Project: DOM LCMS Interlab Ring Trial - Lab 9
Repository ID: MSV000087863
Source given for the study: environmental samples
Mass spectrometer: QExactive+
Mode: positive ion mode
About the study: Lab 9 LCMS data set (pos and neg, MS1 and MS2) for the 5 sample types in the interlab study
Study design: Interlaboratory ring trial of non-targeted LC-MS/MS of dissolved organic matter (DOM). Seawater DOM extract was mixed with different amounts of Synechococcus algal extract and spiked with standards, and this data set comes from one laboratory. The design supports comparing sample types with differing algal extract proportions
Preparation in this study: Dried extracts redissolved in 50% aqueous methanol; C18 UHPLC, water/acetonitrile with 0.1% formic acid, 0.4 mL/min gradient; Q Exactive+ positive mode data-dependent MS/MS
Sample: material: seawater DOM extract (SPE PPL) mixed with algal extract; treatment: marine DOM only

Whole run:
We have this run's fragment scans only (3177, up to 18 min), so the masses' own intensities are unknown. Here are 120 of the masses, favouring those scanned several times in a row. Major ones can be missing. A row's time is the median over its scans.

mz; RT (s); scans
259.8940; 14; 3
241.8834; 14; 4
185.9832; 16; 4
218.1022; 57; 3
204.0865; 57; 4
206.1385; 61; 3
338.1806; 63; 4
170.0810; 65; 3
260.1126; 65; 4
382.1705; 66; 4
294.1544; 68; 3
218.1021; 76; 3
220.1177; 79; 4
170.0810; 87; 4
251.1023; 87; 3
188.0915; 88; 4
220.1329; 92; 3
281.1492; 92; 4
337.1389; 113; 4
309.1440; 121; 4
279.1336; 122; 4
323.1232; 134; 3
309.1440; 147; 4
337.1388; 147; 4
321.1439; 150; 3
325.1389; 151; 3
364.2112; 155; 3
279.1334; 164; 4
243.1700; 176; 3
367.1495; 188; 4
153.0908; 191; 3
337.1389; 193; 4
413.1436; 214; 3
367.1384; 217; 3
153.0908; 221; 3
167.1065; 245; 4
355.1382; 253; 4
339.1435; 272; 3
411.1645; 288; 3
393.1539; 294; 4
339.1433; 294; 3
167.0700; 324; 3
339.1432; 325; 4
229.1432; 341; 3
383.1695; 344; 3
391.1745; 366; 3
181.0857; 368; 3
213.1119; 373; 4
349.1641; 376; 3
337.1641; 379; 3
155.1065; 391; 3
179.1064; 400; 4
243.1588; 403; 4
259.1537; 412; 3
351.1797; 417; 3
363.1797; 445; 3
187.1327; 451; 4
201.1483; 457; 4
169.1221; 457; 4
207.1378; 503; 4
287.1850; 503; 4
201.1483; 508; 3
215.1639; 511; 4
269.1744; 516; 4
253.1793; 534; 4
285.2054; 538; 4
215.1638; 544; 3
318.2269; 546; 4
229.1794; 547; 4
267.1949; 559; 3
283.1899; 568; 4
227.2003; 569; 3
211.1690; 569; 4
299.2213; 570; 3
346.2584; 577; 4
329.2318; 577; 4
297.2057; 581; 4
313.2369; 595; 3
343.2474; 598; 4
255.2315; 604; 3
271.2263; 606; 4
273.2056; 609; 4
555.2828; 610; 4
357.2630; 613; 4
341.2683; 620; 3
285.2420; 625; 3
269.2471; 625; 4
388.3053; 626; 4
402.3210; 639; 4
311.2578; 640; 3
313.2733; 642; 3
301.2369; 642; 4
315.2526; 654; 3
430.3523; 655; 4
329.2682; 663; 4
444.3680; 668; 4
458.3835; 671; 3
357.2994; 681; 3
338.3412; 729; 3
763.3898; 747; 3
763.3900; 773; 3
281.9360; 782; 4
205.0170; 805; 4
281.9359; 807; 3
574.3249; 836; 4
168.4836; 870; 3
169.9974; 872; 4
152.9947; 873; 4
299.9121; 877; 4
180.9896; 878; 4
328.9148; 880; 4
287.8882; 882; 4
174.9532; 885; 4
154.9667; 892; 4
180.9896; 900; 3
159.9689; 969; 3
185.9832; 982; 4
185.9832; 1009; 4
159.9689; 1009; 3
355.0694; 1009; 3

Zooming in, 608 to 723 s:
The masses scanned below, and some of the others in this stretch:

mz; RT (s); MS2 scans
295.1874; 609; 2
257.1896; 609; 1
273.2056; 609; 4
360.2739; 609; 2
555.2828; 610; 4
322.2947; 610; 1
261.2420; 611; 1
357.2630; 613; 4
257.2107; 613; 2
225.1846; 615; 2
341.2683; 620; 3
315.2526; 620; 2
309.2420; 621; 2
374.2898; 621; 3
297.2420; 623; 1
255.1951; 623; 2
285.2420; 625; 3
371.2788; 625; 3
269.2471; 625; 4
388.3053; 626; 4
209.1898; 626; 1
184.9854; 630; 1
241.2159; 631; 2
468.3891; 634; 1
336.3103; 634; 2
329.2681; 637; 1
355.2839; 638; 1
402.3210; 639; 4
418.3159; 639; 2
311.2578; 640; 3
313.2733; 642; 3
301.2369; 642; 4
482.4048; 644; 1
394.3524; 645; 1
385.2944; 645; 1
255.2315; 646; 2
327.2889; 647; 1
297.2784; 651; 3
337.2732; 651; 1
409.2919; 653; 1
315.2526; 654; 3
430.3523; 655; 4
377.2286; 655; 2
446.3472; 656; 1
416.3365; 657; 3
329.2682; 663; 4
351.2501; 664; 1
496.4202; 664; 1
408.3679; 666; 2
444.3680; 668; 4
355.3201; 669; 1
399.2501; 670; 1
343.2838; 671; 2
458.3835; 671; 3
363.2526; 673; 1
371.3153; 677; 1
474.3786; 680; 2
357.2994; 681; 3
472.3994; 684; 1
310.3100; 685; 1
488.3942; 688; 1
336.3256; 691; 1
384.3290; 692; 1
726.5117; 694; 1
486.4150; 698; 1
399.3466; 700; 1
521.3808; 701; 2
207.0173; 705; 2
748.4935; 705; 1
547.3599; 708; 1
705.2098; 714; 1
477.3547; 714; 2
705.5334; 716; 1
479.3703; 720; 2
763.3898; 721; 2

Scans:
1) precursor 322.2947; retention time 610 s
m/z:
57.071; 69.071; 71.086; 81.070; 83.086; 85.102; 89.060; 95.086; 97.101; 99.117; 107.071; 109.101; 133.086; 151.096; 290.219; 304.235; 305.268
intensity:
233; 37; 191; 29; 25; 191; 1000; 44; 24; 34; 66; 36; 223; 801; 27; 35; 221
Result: Likely 2-[2-(2-undecoxyethoxy)ethoxy]ethanol, CCCCCCCCCCCOCCOCCOCCO or a close isomer (C17H36O4, [M+NH4]+). Estimated probability 0.72. Class: Organooxygen compounds.
Peak formulas, by exact mass:
- 57.071 C4H9+
- 71.086 C5H11+
- 85.102 C6H13+
- 95.086 C7H11+
- 107.071 C4H11O3+
- 151.096 C6H15O4+

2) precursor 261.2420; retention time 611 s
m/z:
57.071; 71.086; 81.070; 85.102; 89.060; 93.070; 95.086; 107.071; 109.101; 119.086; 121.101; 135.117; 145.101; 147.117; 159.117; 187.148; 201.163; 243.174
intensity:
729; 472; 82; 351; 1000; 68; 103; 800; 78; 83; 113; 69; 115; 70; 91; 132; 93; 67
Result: Likely 2-(2-undecoxyethoxy)ethanol, CCCCCCCCCCCOCCOCCO or a close isomer (C15H32O3, [M+H]+). Estimated probability 0.70. Class: Organooxygen compounds.
Peak formulas, by exact mass:
- 57.071 C4H9+
- 71.086 C5H11+
- 81.070 C6H9+
- 85.102 C6H13+
- 93.070 C7H9+
- 95.086 C7H11+
- 107.071 C4H11O3+
- 109.101 C8H13+
- 121.101 C9H13+
- 135.117 C10H15+

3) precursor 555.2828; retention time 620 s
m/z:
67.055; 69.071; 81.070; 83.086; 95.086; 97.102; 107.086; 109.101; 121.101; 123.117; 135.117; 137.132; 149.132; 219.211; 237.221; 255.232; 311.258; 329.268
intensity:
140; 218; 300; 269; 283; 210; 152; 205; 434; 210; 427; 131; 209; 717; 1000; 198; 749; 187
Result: Ion C25H47O11S+, likely [M+H]+ of C25H46O11S; structure open. Estimated probability 0.87.
Peak formulas, by exact mass:
- 67.055 C5H7+
- 69.071 C5H9+
- 81.070 C6H9+
- 83.086 C6H11+
- 95.086 C7H11+
- 97.102 C7H13+
- 107.086 C8H11+
- 109.101 C8H13+
- 121.101 C9H13+
- 123.117 C9H15+
- 135.117 C10H15+
- 137.132 C10H17+
- 149.132 C11H17+
- 219.211 C16H27+
- 237.221 C16H29O+
- 255.232 C16H31O2+

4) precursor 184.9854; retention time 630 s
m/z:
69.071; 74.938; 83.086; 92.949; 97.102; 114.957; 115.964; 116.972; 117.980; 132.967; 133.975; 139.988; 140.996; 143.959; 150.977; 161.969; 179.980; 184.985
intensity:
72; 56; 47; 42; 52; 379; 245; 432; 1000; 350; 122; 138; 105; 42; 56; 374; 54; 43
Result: Reads as inorganic or metal-containing ion. Estimated probability 0.80.

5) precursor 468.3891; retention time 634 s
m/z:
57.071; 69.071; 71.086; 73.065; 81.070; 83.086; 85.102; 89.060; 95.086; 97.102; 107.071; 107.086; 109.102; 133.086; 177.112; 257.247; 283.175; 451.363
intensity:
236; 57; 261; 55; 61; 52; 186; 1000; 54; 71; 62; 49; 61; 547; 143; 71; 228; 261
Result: [M+NH4]+ of C24H50O7; a weak lead is Hexaethylene glycol monododecyl ether, CCCCCCCCCCCCOCCOCCOCCOCCOCCOCCO or something close to it. Estimated probability 0.56. Class: Organooxygen compounds.
Peak formulas, by exact mass:
- 57.071 C4H9+
- 69.071 C5H9+
- 71.086 C5H11+
- 73.065 C4H9O+
- 81.070 C6H9+
- 83.086 C6H11+
- 85.102 C6H13+
- 95.086 C7H11+
- 97.102 C7H13+
- 107.071 C4H11O3+
- 107.086 C8H11+
- 109.102 C8H13+
- 257.247 C16H33O2+
- 283.175 C12H27O7+
- 451.363 C24H51O7+

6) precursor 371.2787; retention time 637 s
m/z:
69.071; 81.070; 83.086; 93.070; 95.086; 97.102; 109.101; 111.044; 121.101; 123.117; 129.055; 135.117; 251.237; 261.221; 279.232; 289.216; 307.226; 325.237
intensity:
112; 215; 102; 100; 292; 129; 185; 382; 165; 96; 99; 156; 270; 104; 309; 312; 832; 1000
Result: Ion C21H39O5+, likely [M+H]+ of C21H38O5; structure open. Estimated probability 0.80.
Peak formulas, by exact mass:
- 69.071 C5H9+
- 81.070 C6H9+
- 83.086 C6H11+
- 93.070 C7H9+
- 95.086 C7H11+
- 97.102 C7H13+
- 109.101 C8H13+
- 111.044 C6H7O2+
- 121.101 C9H13+
- 123.117 C9H15+
- 129.055 C6H9O3+
- 135.117 C10H15+
- 251.237 C17H31O+
- 279.232 C18H31O2+
- 289.216 C19H29O2+

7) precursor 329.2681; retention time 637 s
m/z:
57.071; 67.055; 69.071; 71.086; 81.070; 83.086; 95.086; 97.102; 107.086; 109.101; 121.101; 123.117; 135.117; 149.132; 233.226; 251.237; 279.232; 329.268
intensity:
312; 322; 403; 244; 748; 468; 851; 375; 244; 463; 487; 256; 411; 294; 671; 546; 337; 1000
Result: Ion C19H37O4+, likely [M+H]+ of C19H36O4; structure open. Estimated probability 0.96. Class: Fatty Acyls.
Peak formulas, by exact mass:
- 57.071 C4H9+
- 67.055 C5H7+
- 69.071 C5H9+
- 71.086 C5H11+
- 81.070 C6H9+
- 83.086 C6H11+
- 95.086 C7H11+
- 97.102 C7H13+
- 107.086 C8H11+
- 109.101 C8H13+
- 121.101 C9H13+
- 123.117 C9H15+
- 135.117 C10H15+
- 149.132 C11H17+
- 233.226 C17H29+
- 251.237 C17H31O+
- 279.232 C18H31O2+
- 329.268 C19H37O4+ precursor

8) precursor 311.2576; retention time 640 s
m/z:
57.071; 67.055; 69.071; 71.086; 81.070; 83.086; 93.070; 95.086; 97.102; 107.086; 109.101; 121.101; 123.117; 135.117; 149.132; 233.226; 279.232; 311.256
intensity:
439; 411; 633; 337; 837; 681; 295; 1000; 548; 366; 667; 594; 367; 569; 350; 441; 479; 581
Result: Appears at about the same time as scan 7, and together they fit one molecule, C19H36O4, as [M+H]+ there and [M+H-H2O]+ here. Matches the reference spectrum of MG 16:1: C19H36O4, ion [M+H-H2O]+. Belongs to monoacylglycerol.
Peak formulas, by exact mass:
- 57.071 C4H9+
- 67.055 C5H7+
- 69.071 C5H9+
- 71.086 C5H11+
- 81.070 C6H9+
- 83.086 C6H11+
- 93.070 C7H9+
- 95.086 C7H11+
- 97.102 C7H13+
- 107.086 C8H11+
- 109.101 C8H13+
- 121.101 C9H13+
- 123.117 C9H15+
- 135.117 C10H15+
- 149.132 C11H17+
- 311.256 C19H35O3+ precursor

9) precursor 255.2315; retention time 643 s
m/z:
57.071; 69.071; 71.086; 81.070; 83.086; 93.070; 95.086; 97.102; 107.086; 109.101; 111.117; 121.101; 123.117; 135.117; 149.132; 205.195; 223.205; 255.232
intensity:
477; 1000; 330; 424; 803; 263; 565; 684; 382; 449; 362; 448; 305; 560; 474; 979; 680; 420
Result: Ion C16H31O2+, likely [M+H]+ of C16H30O2; structure open. Estimated probability 0.70. Class: Fatty Acyls.
Chance of each structure for C16H32O3 [M+H-H2O]+:
- methyl 10-hydroxypentadecanoate, CCCCCC(O)CCCCCCCCC(=O)OC 6%
- methyl 8-hydroxypentadecanoate, CCCCCCCC(O)CCCCCCC(=O)OC 5%
- methyl 7-hydroxypentadecanoate, CCCCCCCCC(O)CCCCCC(=O)OC 5%
- methyl 9-hydroxypentadecanoate, CCCCCCC(O)CCCCCCCC(=O)OC 5%
- not listed 79%
Peak formulas, by exact mass:
- 57.071 C4H9+
- 69.071 C5H9+
- 71.086 C5H11+
- 81.070 C6H9+
- 83.086 C6H11+
- 93.070 C7H9+
- 95.086 C7H11+
- 97.102 C7H13+
- 107.086 C8H11+
- 109.101 C8H13+
- 111.117 C8H15+
- 121.101 C9H13+
- 123.117 C9H15+
- 135.117 C10H15+
- 205.195 C15H25+
- 223.205 C15H27O+
- 255.232 C16H31O2+ precursor

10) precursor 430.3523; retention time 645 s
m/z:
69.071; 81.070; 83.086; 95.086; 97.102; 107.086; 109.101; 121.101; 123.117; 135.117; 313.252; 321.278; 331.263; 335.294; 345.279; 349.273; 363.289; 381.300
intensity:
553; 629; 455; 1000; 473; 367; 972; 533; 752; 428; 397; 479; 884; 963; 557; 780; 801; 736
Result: Ion C24H48NO5+, likely [M+NH4]+ of C24H44O5; structure open. Estimated probability 0.96.
Peak formulas, by exact mass:
- 69.071 C5H9+
- 81.070 C6H9+
- 83.086 C6H11+
- 95.086 C7H11+
- 97.102 C7H13+
- 107.086 C8H11+
- 109.101 C8H13+
- 121.101 C9H13+
- 123.117 C9H15+
- 135.117 C10H15+
- 313.252 C22H33O+
- 331.263 C22H35O2+
- 335.294 C22H39O2+
- 363.289 C23H39O3+
- 381.300 C23H41O4+

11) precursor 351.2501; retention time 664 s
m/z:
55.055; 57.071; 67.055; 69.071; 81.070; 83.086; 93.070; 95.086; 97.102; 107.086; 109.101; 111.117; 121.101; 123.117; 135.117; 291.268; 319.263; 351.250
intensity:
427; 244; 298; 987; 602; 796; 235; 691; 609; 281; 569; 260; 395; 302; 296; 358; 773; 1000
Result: Tentatively the lipid MG 16:1 (C19H36O4, [M+Na]+). Estimated probability 0.51.
Peak formulas, by exact mass:
- 55.055 C4H7+
- 57.071 C4H9+
- 67.055 C5H7+
- 69.071 C5H9+
- 81.070 C6H9+
- 83.086 C6H11+
- 93.070 C7H9+
- 95.086 C7H11+
- 97.102 C7H13+
- 107.086 C8H11+
- 109.101 C8H13+
- 111.117 C8H15+
- 121.101 C9H13+
- 123.117 C9H15+
- 135.117 C10H15+
- 351.250 C19H36NaO4+ precursor

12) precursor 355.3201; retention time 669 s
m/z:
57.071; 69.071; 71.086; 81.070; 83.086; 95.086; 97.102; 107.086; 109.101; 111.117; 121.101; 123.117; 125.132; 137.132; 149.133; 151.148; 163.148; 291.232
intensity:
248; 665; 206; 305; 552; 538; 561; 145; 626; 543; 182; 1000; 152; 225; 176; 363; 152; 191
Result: Ion C22H43O3+, likely [M+H]+ of C22H42O3; structure open. Estimated probability 0.86.
Peak formulas, by exact mass:
- 57.071 C4H9+
- 69.071 C5H9+
- 71.086 C5H11+
- 81.070 C6H9+
- 83.086 C6H11+
- 95.086 C7H11+
- 97.102 C7H13+
- 107.086 C8H11+
- 109.101 C8H13+
- 111.117 C8H15+
- 121.101 C9H13+
- 123.117 C9H15+
- 125.132 C9H17+
- 137.132 C10H17+
- 149.133 C11H17+
- 151.148 C11H19+
- 163.148 C12H19+

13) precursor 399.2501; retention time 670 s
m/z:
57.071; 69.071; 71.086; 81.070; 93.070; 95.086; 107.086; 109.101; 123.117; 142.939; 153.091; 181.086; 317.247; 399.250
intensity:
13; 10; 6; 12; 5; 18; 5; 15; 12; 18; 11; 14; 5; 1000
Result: Ion C23H36NaO4+, likely [M+Na]+ of C23H36O4; structure open. This ion alone may not settle the call. Estimated probability 0.84.
Peak formulas, by exact mass:
- 57.071 C4H9+
- 69.071 C5H9+
- 71.086 C5H11+
- 81.070 C6H9+
- 93.070 C7H9+
- 95.086 C7H11+
- 107.086 C8H11+
- 109.101 C8H13+
- 123.117 C9H15+
- 153.091 C9H13O2+
- 181.086 C10H13O3+
- 317.247 C19H34NaO2+
- 399.250 C23H36NaO4+ precursor

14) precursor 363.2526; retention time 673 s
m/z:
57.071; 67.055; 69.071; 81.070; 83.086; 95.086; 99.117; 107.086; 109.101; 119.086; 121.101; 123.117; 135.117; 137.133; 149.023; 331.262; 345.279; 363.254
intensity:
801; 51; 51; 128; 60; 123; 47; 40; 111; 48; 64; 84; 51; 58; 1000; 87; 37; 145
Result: The ion is C22H35O4+. Estimated probability 0.99. Class: Benzene and substituted derivatives.
Chance of each structure for C22H34O4 [M+H]+:
- Diisoheptyl phthalate, CC(C)CCCCOC(=O)c1ccccc1C(=O)OCCCCC(C)C 9%
- Diheptyl phthalate, CCCCCCCOC(=O)c1ccccc1C(=O)OCCCCCCC 3%
- not listed 88%
Peak formulas, by exact mass:
- 57.071 C4H9+
- 67.055 C5H7+
- 69.071 C5H9+
- 81.070 C6H9+
- 83.086 C6H11+
- 95.086 C7H11+
- 99.117 C7H15+
- 107.086 C8H11+
- 109.101 C8H13+
- 119.086 C9H11+
- 121.101 C9H13+
- 123.117 C9H15+
- 135.117 C10H15+
- 137.133 C10H17+
- 149.023 C8H5O3+
- 363.254 C22H35O4+ precursor

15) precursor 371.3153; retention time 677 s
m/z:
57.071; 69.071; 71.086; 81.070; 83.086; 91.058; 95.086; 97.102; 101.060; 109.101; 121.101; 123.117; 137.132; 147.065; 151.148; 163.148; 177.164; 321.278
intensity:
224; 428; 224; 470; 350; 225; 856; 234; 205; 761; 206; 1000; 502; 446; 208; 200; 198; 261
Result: Ion C22H43O4+, likely [M+H]+ of C22H42O4; structure open. Estimated probability 0.84. Class: Fatty Acyls.
Peak formulas, by exact mass:
- 57.071 C4H9+
- 69.071 C5H9+
- 71.086 C5H11+
- 81.070 C6H9+
- 83.086 C6H11+
- 95.086 C7H11+
- 97.102 C7H13+
- 101.060 C5H9O2+
- 109.101 C8H13+
- 121.101 C9H13+
- 123.117 C9H15+
- 137.132 C10H17+
- 147.065 C6H11O4+
- 151.148 C11H19+
- 163.148 C12H19+
- 177.164 C13H21+

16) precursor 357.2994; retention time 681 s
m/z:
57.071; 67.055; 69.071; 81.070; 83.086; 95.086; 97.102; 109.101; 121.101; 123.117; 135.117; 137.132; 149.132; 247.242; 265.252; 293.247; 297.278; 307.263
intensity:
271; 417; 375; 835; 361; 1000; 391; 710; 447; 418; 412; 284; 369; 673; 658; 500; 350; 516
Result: Ion C21H41O4+, likely [M+H]+ of C21H40O4; structure open. Estimated probability 0.96.
Peak formulas, by exact mass:
- 57.071 C4H9+
- 67.055 C5H7+
- 69.071 C5H9+
- 81.070 C6H9+
- 83.086 C6H11+
- 95.086 C7H11+
- 97.102 C7H13+
- 109.101 C8H13+
- 121.101 C9H13+
- 123.117 C9H15+
- 135.117 C10H15+
- 137.132 C10H17+
- 149.132 C11H17+
- 247.242 C18H31+
- 265.252 C18H33O+
- 293.247 C19H33O2+

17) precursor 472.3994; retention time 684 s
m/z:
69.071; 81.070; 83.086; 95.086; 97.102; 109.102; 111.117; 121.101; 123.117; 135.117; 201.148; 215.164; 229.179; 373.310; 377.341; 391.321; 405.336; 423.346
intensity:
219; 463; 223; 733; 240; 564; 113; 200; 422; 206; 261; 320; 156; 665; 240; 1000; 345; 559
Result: Ion C27H54NO5+, likely [M+NH4]+ of C27H50O5; structure open. Estimated probability 0.96.
Peak formulas, by exact mass:
- 69.071 C5H9+
- 81.070 C6H9+
- 83.086 C6H11+
- 95.086 C7H11+
- 97.102 C7H13+
- 109.102 C8H13+
- 111.117 C8H15+
- 121.101 C9H13+
- 123.117 C9H15+
- 135.117 C10H15+
- 201.148 C11H21O3+
- 215.164 C12H23O3+
- 391.321 C25H43O3+

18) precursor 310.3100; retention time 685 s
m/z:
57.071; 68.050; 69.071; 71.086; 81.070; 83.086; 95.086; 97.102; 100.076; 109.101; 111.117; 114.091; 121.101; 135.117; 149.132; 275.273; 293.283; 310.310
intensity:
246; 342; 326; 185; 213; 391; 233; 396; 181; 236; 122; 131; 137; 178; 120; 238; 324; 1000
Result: Ion C20H40NO+, likely [M+H]+ of C20H39NO; structure open. Estimated probability 0.79.
Peak formulas, by exact mass:
- 57.071 C4H9+
- 68.050 C4H6N+
- 69.071 C5H9+
- 71.086 C5H11+
- 81.070 C6H9+
- 83.086 C6H11+
- 95.086 C7H11+
- 97.102 C7H13+
- 100.076 C5H10NO+
- 109.101 C8H13+
- 111.117 C8H15+
- 114.091 C6H12NO+
- 121.101 C9H13+
- 135.117 C10H15+
- 149.132 C11H17+
- 310.310 C20H40NO+ precursor

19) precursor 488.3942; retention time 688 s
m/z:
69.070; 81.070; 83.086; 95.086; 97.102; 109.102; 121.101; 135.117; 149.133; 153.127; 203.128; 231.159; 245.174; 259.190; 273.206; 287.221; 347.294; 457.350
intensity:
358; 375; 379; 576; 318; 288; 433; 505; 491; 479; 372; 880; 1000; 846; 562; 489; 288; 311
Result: Ion C27H54NO6+, likely [M+NH4]+ of C27H50O6; structure open. Estimated probability 0.96.
Peak formulas, by exact mass:
- 69.070 C5H9+
- 81.070 C6H9+
- 83.086 C6H11+
- 95.086 C7H11+
- 97.102 C7H13+
- 109.102 C8H13+
- 121.101 C9H13+
- 135.117 C10H15+
- 149.133 C11H17+
- 153.127 C10H17O+
- 203.128 C10H19O4+
- 231.159 C12H23O4+
- 245.174 C13H25O4+
- 273.206 C15H29O4+

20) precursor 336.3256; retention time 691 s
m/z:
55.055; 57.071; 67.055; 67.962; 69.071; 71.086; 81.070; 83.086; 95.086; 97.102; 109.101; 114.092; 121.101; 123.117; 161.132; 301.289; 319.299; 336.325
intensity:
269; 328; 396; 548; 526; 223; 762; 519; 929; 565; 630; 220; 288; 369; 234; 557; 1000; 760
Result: The ion is C22H42NO+. Estimated probability 0.99.
Peak formulas, by exact mass:
- 55.055 C4H7+
- 57.071 C4H9+
- 67.055 C5H7+
- 69.071 C5H9+
- 71.086 C5H11+
- 81.070 C6H9+
- 83.086 C6H11+
- 95.086 C7H11+
- 97.102 C7H13+
- 109.101 C8H13+
- 114.092 C6H12NO+
- 121.101 C9H13+
- 123.117 C9H15+
- 161.132 C12H17+
- 301.289 C22H37+
- 336.325 C22H42NO+ precursor

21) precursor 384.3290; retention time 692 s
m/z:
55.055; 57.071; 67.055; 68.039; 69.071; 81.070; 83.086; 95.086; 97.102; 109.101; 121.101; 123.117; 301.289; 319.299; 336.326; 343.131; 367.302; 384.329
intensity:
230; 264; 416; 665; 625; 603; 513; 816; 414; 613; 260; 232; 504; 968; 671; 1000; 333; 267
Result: Precursor loses CH4S to 336.326. Low-mass fragments fit 123.117 C9H15+, 121.101 C9H13+, 109.101 C8H13+, 97.102 C7H13+, 95.086 C7H11+, 83.086 C6H11+, 81.070 C6H9+. No formula scored well. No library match.

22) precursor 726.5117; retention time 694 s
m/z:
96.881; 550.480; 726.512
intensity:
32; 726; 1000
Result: Best ion formula, uncertain: C38H73NNaO10+.

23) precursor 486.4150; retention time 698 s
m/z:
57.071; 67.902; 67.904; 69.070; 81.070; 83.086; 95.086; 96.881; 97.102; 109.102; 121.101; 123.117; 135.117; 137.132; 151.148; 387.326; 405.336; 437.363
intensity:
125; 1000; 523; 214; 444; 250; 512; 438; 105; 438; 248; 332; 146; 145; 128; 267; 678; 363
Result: Low-mass fragments fit 151.148 C11H19+, 135.117 C10H15+, 123.117 C9H15+, 121.101 C9H13+, 109.102 C8H13+, 97.102 C7H13+, 95.086 C7H11+, 83.086 C6H11+, 81.070 C6H9+, 69.070 C5H9+. No formula scored well. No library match.

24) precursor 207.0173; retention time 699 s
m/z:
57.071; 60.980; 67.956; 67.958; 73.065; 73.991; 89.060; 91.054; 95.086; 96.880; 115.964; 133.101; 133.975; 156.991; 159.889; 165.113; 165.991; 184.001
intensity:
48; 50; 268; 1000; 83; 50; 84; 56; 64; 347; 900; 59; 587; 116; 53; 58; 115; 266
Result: Reads as inorganic or metal-containing ion. A better scan would help confirm this. Estimated probability 0.78.

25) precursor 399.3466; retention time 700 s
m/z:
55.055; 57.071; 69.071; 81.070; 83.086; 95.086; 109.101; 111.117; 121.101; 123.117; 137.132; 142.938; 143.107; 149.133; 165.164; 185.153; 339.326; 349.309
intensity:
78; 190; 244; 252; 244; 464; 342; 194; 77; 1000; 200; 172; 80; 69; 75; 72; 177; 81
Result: Ion C24H47O4+, likely [M+H]+ of C24H46O4; structure open. Estimated probability 0.93.
Peak formulas, by exact mass:
- 55.055 C4H7+
- 57.071 C4H9+
- 69.071 C5H9+
- 81.070 C6H9+
- 83.086 C6H11+
- 95.086 C7H11+
- 109.101 C8H13+
- 111.117 C8H15+
- 121.101 C9H13+
- 123.117 C9H15+
- 137.132 C10H17+
- 143.107 C8H15O2+
- 149.133 C11H17+
- 165.164 C12H21+
- 185.153 C11H21O2+
- 339.326 C22H43O2+

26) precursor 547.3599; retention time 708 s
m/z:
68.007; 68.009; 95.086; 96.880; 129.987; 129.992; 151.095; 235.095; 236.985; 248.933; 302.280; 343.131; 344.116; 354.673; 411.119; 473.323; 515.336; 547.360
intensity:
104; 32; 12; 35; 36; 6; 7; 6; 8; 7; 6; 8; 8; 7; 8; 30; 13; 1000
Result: Precursor loses CH4O to 515.336. Low-mass fragments fit 95.086 C7H11+. No formula scored well. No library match.

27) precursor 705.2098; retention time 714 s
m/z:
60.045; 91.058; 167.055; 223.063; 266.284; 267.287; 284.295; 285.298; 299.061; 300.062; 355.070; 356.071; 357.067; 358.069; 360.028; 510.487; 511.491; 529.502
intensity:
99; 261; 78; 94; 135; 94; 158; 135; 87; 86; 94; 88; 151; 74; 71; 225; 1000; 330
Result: No formula scored well. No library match.

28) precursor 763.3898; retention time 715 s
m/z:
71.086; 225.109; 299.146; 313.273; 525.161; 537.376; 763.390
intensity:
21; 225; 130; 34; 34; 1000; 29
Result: Tentatively the lipid SQDG 26:1;O2 (C35H64O14S, [M+Na]+). Estimated probability 0.51.
Peak formulas, by exact mass:
- 225.109 C10H18NaO4+
- 763.390 C35H64NaO14S+ precursor

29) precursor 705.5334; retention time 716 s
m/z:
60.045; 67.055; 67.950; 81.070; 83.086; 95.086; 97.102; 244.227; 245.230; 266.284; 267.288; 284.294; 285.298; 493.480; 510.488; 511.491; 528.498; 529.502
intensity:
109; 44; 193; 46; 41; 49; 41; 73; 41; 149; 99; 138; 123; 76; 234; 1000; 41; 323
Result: Best ion formula, uncertain: C38H74NO10+. What was isolated is the M+1 isotope of that ion.

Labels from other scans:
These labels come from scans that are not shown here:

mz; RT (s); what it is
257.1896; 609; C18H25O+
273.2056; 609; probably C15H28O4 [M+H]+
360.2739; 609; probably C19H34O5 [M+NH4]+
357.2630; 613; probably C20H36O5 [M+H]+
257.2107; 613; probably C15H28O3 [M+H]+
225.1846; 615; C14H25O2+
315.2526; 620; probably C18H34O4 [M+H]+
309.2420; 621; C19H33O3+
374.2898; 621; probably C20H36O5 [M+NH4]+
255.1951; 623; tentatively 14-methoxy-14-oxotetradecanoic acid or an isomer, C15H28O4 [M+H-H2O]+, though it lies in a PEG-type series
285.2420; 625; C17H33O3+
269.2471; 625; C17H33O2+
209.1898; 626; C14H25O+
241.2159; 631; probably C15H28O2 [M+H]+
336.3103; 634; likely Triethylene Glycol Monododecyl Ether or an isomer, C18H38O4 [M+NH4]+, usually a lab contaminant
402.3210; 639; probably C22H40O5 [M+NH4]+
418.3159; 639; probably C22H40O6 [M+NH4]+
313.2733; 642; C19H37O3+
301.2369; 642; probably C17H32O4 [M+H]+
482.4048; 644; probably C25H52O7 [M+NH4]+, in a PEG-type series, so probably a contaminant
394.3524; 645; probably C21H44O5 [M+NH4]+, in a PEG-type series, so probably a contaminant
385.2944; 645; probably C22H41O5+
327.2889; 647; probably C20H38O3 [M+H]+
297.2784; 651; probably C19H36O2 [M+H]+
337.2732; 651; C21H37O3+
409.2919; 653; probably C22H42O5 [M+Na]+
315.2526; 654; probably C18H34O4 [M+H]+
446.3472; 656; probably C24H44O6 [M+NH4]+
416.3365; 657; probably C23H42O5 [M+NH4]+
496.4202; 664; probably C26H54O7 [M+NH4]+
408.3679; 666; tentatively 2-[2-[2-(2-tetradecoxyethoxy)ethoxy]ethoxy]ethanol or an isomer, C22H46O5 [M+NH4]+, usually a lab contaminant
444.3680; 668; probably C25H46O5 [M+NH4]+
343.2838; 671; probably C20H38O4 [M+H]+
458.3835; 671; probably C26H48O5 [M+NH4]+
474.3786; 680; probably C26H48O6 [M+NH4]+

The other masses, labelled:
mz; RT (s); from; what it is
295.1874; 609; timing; probably [M+Na]+ of the molecule that gives 273.2056 (C15H28O4)
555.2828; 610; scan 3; probably C25H46O11S [M+H]+
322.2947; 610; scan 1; likely 2-[2-(2-undecoxyethoxy)ethoxy]ethanol or an isomer, C17H36O4 [M+NH4]+, usually a lab contaminant
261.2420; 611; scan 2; likely 2-(2-undecoxyethoxy)ethanol or an isomer, C15H32O3 [M+H]+, usually a lab contaminant
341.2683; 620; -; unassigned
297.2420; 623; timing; probably [M+H-H2O]+ of the molecule that gives 315.2526 (C18H34O4)
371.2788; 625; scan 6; probably C21H38O5 [M+H]+
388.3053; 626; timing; probably [M+NH4]+ of the molecule that gives 371.2788 (C21H38O5)
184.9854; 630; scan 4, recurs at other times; probably an inorganic or metal-containing ion (perhaps background, or a peak's tail)
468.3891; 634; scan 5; tentatively Hexaethylene glycol monododecyl ether or an isomer, C24H50O7 [M+NH4]+, usually a lab contaminant
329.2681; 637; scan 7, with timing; probably [M+H]+ of the molecule that gives 311.2578 (putatively MG 16:1)
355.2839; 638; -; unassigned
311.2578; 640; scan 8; putatively MG 16:1, C19H36O4 [M+H-H2O]+
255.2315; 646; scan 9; probably C16H30O2 [M+H]+
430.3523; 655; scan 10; probably C24H44O5 [M+NH4]+
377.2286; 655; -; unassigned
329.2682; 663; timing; probably [M+H]+ of the molecule that gives 351.2501 (tentatively MG 16:1)
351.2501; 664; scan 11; tentatively MG 16:1, C19H36O4 [M+Na]+
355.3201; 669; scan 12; probably C22H42O3 [M+H]+
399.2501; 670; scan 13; probably C23H36O4 [M+Na]+
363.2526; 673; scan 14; C22H35O4+
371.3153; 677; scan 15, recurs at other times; probably C22H42O4 [M+H]+ (perhaps background, or a peak's tail)
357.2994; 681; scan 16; probably C21H40O4 [M+H]+
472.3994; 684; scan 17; probably C27H50O5 [M+NH4]+
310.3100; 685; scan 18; probably C20H39NO [M+H]+
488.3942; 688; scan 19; probably C27H50O6 [M+NH4]+
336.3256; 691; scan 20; C22H42NO+
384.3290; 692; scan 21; unassigned
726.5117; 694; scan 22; tentatively C38H73NNaO10+
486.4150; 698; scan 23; unassigned
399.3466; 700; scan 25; probably C24H46O4 [M+H]+
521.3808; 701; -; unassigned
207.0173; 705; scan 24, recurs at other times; probably an inorganic or metal-containing ion (perhaps background, or a peak's tail)
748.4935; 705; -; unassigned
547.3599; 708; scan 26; unassigned
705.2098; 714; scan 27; unassigned
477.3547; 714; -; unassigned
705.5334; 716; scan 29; perhaps an isotope peak of C38H74NO10+
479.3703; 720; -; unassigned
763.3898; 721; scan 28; tentatively SQDG 26:1;O2, C35H64O14S [M+Na]+

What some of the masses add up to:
- At 609 s, 2 masses probably come from one molecule, C15H28O4: 273.2056 [M+H]+ and 295.1874 [M+Na]+.
- At 620 s, 2 masses probably come from one molecule, C18H34O4: 315.2526 [M+H]+ and 297.2420 [M+H-H2O]+.
- At 625 s, 2 masses probably come from one molecule, C21H38O5: 371.2788 [M+H]+ and 388.3053 [M+NH4]+.
- At 640 s, 2 masses probably come from one molecule, putatively MG 16:1 (C19H36O4): 311.2578 [M+H-H2O]+ and 329.2681 [M+H]+.
- At 664 s, 2 masses probably come from one molecule, tentatively MG 16:1 (C19H36O4): 351.2501 [M+Na]+ and 329.2682 [M+H]+.